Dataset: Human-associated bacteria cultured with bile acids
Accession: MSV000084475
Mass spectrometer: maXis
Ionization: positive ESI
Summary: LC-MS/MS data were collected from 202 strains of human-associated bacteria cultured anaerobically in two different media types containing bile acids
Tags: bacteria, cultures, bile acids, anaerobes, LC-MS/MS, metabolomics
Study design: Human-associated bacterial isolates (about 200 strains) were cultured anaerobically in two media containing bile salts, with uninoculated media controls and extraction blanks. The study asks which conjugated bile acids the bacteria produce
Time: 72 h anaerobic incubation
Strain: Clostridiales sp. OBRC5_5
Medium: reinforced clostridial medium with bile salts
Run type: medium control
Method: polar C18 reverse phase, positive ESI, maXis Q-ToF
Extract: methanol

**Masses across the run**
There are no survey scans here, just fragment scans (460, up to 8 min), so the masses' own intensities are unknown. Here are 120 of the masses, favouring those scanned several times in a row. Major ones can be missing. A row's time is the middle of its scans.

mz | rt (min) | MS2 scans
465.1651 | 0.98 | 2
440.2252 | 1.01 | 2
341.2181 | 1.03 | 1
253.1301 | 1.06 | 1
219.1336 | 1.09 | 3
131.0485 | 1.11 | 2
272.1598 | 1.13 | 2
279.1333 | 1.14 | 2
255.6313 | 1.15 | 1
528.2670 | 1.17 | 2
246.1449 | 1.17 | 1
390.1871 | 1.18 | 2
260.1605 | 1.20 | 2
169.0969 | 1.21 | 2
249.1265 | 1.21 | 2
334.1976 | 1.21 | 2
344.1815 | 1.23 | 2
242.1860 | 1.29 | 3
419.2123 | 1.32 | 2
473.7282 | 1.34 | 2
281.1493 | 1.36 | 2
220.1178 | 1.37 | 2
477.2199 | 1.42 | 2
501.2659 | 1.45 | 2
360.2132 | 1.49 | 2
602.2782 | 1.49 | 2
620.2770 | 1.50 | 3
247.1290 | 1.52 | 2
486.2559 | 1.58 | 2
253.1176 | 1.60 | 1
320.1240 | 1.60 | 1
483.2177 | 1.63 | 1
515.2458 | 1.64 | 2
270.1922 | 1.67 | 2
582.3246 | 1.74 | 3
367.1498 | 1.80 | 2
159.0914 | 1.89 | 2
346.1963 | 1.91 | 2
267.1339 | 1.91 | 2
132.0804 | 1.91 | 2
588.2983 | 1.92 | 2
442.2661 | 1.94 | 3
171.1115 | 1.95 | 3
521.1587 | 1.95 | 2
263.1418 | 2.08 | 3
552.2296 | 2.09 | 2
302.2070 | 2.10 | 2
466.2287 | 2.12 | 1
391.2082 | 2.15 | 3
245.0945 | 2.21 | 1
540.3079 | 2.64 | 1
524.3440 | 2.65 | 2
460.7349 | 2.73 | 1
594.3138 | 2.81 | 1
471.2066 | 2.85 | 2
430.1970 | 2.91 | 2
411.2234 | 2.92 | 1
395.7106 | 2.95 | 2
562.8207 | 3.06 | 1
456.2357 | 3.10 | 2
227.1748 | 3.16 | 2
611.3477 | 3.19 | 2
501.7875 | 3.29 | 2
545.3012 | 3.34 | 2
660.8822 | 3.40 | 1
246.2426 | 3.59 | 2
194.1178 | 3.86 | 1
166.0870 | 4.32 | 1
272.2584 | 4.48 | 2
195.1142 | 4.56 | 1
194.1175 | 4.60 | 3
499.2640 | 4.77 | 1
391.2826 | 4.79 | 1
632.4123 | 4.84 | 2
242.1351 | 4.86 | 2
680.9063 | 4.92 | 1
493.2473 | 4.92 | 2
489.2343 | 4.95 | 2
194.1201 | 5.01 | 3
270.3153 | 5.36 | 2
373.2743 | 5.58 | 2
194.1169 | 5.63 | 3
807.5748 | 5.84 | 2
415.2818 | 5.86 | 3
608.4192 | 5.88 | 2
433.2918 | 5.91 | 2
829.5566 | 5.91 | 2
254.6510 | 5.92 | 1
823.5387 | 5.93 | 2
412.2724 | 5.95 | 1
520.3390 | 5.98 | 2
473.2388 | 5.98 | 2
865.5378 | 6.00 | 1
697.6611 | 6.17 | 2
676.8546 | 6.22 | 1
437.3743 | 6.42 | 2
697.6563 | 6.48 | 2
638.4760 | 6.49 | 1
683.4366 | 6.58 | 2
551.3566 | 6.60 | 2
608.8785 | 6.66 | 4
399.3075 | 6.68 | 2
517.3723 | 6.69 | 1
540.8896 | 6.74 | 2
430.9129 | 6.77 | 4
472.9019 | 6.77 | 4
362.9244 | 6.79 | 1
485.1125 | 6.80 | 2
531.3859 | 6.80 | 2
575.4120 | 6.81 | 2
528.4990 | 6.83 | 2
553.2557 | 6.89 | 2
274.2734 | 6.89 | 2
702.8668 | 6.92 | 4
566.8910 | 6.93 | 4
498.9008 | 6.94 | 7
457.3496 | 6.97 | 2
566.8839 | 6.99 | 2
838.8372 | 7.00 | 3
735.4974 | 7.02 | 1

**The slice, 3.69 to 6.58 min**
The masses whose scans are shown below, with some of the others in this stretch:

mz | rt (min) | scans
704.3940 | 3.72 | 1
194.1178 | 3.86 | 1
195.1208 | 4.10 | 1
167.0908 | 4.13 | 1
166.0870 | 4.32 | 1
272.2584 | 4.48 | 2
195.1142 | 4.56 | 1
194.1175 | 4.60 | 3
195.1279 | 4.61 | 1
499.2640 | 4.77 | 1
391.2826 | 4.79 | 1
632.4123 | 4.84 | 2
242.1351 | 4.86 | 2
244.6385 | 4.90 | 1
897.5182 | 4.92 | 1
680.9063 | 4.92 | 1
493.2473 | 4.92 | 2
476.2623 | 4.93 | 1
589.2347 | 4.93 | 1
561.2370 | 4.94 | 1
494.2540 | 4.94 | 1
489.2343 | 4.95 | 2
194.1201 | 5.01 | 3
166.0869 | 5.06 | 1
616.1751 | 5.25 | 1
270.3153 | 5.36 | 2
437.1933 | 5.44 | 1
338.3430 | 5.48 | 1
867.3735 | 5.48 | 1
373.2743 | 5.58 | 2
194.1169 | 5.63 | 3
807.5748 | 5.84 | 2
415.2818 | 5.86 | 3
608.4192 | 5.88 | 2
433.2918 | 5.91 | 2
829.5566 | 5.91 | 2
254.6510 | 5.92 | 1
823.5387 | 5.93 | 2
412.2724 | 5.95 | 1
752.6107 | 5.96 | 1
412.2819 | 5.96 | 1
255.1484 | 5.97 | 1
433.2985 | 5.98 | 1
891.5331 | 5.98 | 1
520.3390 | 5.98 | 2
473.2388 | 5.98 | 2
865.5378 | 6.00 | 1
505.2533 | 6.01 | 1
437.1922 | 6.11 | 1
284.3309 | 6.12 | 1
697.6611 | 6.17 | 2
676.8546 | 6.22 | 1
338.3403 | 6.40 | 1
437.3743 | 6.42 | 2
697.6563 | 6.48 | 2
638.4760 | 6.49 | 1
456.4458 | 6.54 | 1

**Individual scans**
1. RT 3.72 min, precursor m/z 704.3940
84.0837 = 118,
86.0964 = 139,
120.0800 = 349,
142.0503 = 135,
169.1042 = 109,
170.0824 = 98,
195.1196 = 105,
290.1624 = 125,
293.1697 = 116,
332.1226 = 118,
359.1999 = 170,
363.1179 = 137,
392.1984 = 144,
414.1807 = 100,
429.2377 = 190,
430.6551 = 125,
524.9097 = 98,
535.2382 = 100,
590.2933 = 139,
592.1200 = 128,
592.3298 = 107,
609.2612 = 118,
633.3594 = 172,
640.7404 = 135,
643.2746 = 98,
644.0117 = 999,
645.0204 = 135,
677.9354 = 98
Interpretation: Fragments with one fitting formula: 142.0503 C6H8NO3+, 120.0800 C8H10N+, 86.0964 C5H12N+. No formula scored well. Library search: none.

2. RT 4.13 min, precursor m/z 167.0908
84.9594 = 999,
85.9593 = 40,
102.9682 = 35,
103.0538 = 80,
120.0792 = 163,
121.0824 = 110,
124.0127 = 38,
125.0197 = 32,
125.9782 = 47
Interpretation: Tentative composition C9H12NO2+. The selected precursor is its M+1 isotope peak.

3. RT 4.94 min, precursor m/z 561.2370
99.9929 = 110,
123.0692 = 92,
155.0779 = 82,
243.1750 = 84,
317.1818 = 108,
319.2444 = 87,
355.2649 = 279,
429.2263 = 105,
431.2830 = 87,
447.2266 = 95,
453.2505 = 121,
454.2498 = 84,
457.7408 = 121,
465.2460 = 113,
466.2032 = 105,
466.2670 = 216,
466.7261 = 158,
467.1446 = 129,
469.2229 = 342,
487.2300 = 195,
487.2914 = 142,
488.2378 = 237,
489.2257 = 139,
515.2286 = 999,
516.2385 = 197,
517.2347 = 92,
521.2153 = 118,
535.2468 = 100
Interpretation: Neutral losses: CH2O2 to 515.2286. Tentative composition C29H37O11+. This scan alone may not settle the call.

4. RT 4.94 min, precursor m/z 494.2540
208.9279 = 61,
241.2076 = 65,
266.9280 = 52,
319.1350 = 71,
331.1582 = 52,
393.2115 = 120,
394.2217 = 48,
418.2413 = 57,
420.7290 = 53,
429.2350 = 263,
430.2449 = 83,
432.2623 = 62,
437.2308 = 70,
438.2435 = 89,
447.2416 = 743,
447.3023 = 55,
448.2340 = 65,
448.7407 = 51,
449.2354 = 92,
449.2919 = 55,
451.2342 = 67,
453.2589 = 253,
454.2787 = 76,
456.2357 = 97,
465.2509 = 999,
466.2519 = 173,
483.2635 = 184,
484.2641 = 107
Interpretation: Tentative composition C29H36NO6+. This scan alone may not settle the call. Confidence 0.61.

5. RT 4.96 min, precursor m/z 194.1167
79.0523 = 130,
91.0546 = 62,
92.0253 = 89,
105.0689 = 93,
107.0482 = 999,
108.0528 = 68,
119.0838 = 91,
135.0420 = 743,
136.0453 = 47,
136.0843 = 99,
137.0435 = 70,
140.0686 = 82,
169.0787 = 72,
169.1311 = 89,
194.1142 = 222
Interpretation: Neutral losses: C3H9N to 135.0420. The ion is C11H16NO2+. This scan alone may not settle the call. Confidence 0.97.

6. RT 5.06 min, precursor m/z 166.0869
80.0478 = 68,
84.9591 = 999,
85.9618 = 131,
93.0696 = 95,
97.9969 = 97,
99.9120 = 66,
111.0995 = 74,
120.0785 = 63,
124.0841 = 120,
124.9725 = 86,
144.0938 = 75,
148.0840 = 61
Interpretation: The ion is C9H12NO2+. This scan alone may not settle the call. Some main peaks are unassigned, so the spectrum may be mixed.

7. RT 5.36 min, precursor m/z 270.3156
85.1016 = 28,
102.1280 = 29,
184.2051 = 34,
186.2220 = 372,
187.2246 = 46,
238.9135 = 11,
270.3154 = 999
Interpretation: The ion is C18H40N+. This scan alone may not settle the call. Confidence 0.96.

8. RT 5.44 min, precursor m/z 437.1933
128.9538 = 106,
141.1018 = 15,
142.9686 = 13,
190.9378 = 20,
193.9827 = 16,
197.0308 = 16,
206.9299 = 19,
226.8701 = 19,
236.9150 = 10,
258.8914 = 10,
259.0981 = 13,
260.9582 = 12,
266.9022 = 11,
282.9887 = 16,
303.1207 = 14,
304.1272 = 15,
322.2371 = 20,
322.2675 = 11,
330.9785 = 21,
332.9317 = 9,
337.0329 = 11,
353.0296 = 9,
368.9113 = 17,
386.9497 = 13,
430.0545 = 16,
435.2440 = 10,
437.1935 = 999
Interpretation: Tentative composition C24H30NaO6+. This scan alone may not settle the call.

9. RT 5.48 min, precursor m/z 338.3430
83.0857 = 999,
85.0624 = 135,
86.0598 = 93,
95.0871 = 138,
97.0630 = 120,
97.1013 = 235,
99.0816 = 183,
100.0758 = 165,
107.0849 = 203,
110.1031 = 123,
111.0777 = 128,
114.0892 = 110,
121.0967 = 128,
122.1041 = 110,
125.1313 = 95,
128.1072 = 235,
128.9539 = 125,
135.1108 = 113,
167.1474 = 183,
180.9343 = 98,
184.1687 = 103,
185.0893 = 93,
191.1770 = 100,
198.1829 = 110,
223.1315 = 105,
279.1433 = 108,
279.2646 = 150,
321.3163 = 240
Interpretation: Neutral losses: NH3 to 321.3163. Fragment formulas: 184.1687 C11H22NO+, 128.1072 C7H14NO+, 107.0849 C8H11+, 100.0758 C5H10NO+, 97.1013 C7H13+, 83.0857 C6H11+. Tentatively the lipid FA 22:1 amide (C22H43NO, [M+H]+).

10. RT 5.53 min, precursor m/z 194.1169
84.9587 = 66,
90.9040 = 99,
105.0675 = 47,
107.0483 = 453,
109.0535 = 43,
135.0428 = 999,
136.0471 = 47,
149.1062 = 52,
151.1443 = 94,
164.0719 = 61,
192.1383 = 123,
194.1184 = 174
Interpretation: Neutral losses: C3H9N to 135.0428. The ion is C11H16NO2+. This scan alone may not settle the call. Confidence 0.98.

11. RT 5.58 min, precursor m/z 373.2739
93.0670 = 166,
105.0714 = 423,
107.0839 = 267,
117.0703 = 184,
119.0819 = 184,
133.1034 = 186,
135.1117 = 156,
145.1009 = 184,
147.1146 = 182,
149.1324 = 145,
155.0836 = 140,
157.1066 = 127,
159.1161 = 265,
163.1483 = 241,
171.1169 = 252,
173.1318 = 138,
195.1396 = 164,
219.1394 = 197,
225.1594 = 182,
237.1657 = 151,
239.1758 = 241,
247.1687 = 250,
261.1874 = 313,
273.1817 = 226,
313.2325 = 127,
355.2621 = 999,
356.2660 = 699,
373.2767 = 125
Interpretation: Neutral losses: H2O to 355.2621. Fragments: 355.2621 C24H35O2+, 171.1169 C13H15+, 159.1161 C12H15+. The ion is C24H37O3+. Some main peaks are unassigned, so the spectrum may be mixed.

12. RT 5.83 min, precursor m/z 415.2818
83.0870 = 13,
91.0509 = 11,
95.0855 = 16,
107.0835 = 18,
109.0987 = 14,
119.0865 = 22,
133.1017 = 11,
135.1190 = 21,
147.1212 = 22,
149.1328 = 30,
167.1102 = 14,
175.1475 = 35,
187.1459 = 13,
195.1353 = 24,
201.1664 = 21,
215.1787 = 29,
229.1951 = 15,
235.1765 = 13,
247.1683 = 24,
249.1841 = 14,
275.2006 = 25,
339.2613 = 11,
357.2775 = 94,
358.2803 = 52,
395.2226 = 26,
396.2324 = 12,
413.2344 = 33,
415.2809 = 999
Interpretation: Fragments: 357.2775 C24H37O2+, 175.1475 C13H19+, 149.1328 C11H17+. Likely Deoxycholic acid, CC(CCC(=O)O)C1CCC2C3CCC4CC(O)CCC4(C)C3CC(O)C12C or a close isomer (C24H40O4, [M+Na]+). Confidence 0.86. Likely class: Steroids and steroid derivatives.
Candidates for C24H40O4 [M+Na]+, with the chance of each:
Deoxycholic acid, CC(CCC(=O)O)C1CCC2C3CCC4CC(O)CCC4(C)C3CC(O)C12C 33%
CC(CCC(=O)O)C1CCC2C3CCC4CC(O)CCC4(C)C3C(O)CC12C 8%
CC(CCC(=O)O)C1CC(O)C2C3CCC4CC(O)CCC4(C)C3CCC12C 4%
Avideoxycholic acid, CC(CCC(=O)O)C1C(O)CC2C3CCC4CC(O)CCC4(C)C3CCC21C 4%
1beta,3alpha-Dihydroxy-5beta-cholan-24-oic Acid, CC(CCC(=O)O)C1CCC2C3CCC4CC(O)CC(O)C4(C)C3CCC12C 3%
other 48%

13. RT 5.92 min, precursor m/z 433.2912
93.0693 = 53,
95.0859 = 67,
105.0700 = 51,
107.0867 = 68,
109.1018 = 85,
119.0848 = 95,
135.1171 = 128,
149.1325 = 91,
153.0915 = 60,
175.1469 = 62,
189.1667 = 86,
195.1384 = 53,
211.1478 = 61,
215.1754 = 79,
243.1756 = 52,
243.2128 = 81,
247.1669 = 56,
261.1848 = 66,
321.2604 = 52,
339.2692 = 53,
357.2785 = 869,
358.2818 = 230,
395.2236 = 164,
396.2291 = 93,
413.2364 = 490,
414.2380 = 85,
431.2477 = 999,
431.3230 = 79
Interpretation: The ion is C24H42NaO5+. This ion alone may not settle the call. Some main peaks are unassigned, so the spectrum may be mixed.

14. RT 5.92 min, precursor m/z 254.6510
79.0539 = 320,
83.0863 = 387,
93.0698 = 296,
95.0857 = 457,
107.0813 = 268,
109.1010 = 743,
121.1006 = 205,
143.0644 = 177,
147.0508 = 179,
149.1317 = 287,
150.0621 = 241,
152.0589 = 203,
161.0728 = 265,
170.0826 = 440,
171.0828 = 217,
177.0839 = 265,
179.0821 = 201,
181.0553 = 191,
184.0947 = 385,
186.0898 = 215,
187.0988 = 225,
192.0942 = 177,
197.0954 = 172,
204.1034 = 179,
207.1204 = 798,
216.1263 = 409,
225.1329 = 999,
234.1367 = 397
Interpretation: No formula scored well. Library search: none.

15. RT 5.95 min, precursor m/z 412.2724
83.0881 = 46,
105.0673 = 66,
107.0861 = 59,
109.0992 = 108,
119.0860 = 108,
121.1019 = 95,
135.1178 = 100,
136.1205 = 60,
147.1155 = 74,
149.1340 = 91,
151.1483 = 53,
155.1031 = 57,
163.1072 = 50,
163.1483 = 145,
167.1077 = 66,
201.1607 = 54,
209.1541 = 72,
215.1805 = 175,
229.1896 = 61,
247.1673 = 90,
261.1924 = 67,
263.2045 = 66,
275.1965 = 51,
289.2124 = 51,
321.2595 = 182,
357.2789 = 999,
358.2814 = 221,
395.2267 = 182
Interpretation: Fragments with one fitting formula: 163.1483 C12H19+, 151.1483 C11H19+, 147.1155 C11H15+, 119.0860 C9H11+, 107.0861 C8H11+. No formula scored well. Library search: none.

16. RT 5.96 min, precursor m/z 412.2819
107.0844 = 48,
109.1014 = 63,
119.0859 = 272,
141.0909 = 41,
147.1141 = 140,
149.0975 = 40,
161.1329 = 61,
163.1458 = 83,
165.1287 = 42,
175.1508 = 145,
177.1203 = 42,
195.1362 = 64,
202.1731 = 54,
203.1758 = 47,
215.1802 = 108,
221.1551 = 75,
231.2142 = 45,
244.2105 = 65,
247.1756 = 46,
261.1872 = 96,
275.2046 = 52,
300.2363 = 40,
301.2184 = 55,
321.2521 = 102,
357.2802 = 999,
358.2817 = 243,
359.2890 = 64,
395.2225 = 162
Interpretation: Fragments with one fitting formula: 161.1329 C12H17+, 119.0859 C9H11+, 109.1014 C8H13+. No formula scored well. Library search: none.

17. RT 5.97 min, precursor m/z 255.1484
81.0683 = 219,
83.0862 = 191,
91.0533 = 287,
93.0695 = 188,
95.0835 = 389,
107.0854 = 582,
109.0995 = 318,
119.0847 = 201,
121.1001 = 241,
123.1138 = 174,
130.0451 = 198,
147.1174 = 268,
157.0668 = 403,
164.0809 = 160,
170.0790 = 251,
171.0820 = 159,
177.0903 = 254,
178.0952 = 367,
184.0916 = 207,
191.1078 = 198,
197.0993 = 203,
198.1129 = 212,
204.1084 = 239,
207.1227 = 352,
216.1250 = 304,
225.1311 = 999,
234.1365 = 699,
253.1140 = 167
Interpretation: Fragments with one fitting formula: 121.1001 C9H13+, 119.0847 C9H11+, 107.0854 C8H11+, 91.0533 C7H7+, 83.0862 C6H11+. No formula scored well. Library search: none.

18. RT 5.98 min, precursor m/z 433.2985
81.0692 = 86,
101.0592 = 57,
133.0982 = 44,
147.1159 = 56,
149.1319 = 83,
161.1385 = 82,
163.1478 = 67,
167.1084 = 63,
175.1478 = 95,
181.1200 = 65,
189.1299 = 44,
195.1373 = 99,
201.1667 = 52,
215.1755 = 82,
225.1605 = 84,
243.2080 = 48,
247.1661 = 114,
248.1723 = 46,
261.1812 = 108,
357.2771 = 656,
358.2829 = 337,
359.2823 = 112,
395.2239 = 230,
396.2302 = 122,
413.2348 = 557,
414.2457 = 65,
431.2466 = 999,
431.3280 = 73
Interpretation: Peaks explained: 357.2771 C24H37O2+, 195.1373 C12H19O2+, 175.1478 C13H19+, 163.1478 C12H19+, 149.1319 C11H17+, 81.0692 C6H9+. Tentative composition C26H41O5+. Some main peaks are unassigned, so the spectrum may be mixed.

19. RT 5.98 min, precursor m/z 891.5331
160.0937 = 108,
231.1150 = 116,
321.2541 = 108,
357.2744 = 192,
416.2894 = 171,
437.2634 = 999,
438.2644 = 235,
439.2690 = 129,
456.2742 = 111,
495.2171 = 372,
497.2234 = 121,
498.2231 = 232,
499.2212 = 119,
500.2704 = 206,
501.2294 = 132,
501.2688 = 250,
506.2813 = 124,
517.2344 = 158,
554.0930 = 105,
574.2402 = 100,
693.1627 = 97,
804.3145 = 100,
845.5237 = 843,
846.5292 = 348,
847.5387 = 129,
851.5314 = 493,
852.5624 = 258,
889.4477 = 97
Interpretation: Neutral losses: CO2 to 847.5387, CH2O2 to 845.5237. No formula scored well. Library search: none.

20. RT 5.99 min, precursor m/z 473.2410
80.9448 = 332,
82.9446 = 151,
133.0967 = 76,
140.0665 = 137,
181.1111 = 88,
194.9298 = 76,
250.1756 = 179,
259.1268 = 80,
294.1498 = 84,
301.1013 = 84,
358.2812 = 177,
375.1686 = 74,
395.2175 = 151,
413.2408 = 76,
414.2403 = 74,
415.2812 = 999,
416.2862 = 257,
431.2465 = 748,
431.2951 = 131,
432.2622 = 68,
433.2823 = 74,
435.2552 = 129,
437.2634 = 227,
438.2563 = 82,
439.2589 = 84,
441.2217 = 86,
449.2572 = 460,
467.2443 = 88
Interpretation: Neutral losses: HCl to 437.2634. Fragments with one fitting formula: 133.0967 C5H13N2O2+. No formula scored well. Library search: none.

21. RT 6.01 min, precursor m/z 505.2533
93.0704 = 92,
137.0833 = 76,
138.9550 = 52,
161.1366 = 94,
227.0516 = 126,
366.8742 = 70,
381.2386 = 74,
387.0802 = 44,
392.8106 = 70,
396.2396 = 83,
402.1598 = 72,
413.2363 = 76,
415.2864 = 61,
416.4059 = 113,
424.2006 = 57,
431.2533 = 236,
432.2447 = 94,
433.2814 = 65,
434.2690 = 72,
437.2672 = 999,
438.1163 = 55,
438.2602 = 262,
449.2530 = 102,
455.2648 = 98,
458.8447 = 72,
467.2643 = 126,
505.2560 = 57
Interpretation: Neutral losses: C2H2O3 to 431.2533. Fragments with one fitting formula: 93.0704 C7H9+. No formula scored well. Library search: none.

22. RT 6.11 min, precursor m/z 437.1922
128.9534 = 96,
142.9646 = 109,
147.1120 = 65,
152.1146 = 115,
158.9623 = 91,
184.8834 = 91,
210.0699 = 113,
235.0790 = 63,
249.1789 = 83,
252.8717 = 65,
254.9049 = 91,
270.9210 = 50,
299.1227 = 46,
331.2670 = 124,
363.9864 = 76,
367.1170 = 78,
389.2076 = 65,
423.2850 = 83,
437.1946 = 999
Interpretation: Tentative composition C24H30NaO6+. This scan alone may not settle the call.

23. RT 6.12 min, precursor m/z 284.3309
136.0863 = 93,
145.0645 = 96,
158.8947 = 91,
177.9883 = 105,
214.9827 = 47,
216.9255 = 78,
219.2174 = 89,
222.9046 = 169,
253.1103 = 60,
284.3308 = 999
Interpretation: Tentative composition C19H42N+.

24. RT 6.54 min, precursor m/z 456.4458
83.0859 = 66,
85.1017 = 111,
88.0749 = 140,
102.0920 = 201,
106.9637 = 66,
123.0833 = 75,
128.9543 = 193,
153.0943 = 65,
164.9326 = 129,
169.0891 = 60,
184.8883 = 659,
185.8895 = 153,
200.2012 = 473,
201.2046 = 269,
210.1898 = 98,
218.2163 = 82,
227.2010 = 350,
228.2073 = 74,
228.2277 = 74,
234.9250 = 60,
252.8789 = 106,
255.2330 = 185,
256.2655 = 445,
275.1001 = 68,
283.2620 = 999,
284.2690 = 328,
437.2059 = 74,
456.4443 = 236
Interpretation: Fragments with one fitting formula: 88.0749 C4H10NO+, 85.1017 C6H13+, 83.0859 C6H11+. No formula scored well. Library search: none.

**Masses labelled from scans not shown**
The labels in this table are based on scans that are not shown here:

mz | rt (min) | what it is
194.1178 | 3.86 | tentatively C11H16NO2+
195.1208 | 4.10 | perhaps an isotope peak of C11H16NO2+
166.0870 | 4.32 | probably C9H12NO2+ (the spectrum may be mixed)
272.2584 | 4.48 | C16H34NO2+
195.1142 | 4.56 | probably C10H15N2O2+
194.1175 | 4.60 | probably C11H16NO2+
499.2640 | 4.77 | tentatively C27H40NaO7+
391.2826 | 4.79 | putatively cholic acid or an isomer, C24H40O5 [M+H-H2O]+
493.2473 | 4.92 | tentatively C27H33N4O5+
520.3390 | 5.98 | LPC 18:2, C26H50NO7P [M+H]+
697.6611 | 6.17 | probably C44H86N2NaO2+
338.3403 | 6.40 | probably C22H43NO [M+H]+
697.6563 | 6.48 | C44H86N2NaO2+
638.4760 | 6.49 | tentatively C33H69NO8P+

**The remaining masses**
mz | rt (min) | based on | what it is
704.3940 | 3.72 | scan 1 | unknown
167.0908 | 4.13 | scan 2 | perhaps an isotope peak of C9H12NO2+
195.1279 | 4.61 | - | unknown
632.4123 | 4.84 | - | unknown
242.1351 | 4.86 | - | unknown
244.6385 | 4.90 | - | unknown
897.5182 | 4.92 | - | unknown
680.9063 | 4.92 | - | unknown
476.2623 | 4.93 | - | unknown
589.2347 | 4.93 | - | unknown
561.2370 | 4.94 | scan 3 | tentatively C29H37O11+
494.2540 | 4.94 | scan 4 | tentatively C29H36NO6+
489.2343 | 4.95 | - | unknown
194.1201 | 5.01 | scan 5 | probably C11H16NO2+
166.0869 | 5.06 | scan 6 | probably C9H12NO2+ (the spectrum may be mixed)
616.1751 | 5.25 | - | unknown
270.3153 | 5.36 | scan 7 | probably C18H40N+
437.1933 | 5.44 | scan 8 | tentatively C24H30NaO6+
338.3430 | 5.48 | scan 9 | tentatively FA 22:1 amide, C22H43NO [M+H]+, usually a lab contaminant
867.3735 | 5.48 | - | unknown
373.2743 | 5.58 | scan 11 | probably C24H37O3+ (the spectrum may be mixed)
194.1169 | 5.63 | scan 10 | probably C11H16NO2+
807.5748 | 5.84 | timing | probably [2M+Na]+ of the molecule that gives 415.2818 (likely Deoxycholic acid or an isomer)
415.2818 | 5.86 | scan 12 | likely Deoxycholic acid or an isomer, C24H40O4 [M+Na]+
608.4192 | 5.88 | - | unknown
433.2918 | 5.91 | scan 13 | probably C24H42NaO5+ (the spectrum may be mixed)
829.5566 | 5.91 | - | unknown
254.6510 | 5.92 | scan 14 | unknown
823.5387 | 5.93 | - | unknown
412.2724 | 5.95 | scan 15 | unknown
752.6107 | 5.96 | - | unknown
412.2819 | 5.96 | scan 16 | unknown
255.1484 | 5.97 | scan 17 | unknown
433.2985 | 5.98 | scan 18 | tentatively C26H41O5+ (the spectrum may be mixed)
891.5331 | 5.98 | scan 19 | unknown
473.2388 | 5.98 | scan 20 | unknown
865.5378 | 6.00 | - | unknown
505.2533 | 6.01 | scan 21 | unknown
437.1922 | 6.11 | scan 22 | tentatively C24H30NaO6+
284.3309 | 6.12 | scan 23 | tentatively C19H42N+
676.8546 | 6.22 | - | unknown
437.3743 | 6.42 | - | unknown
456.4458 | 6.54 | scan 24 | unknown

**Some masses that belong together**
- At 5.86 min, 2 masses probably come from one molecule, likely Deoxycholic acid or an isomer (C24H40O4): 415.2818 [M+Na]+ and 807.5748 [2M+Na]+.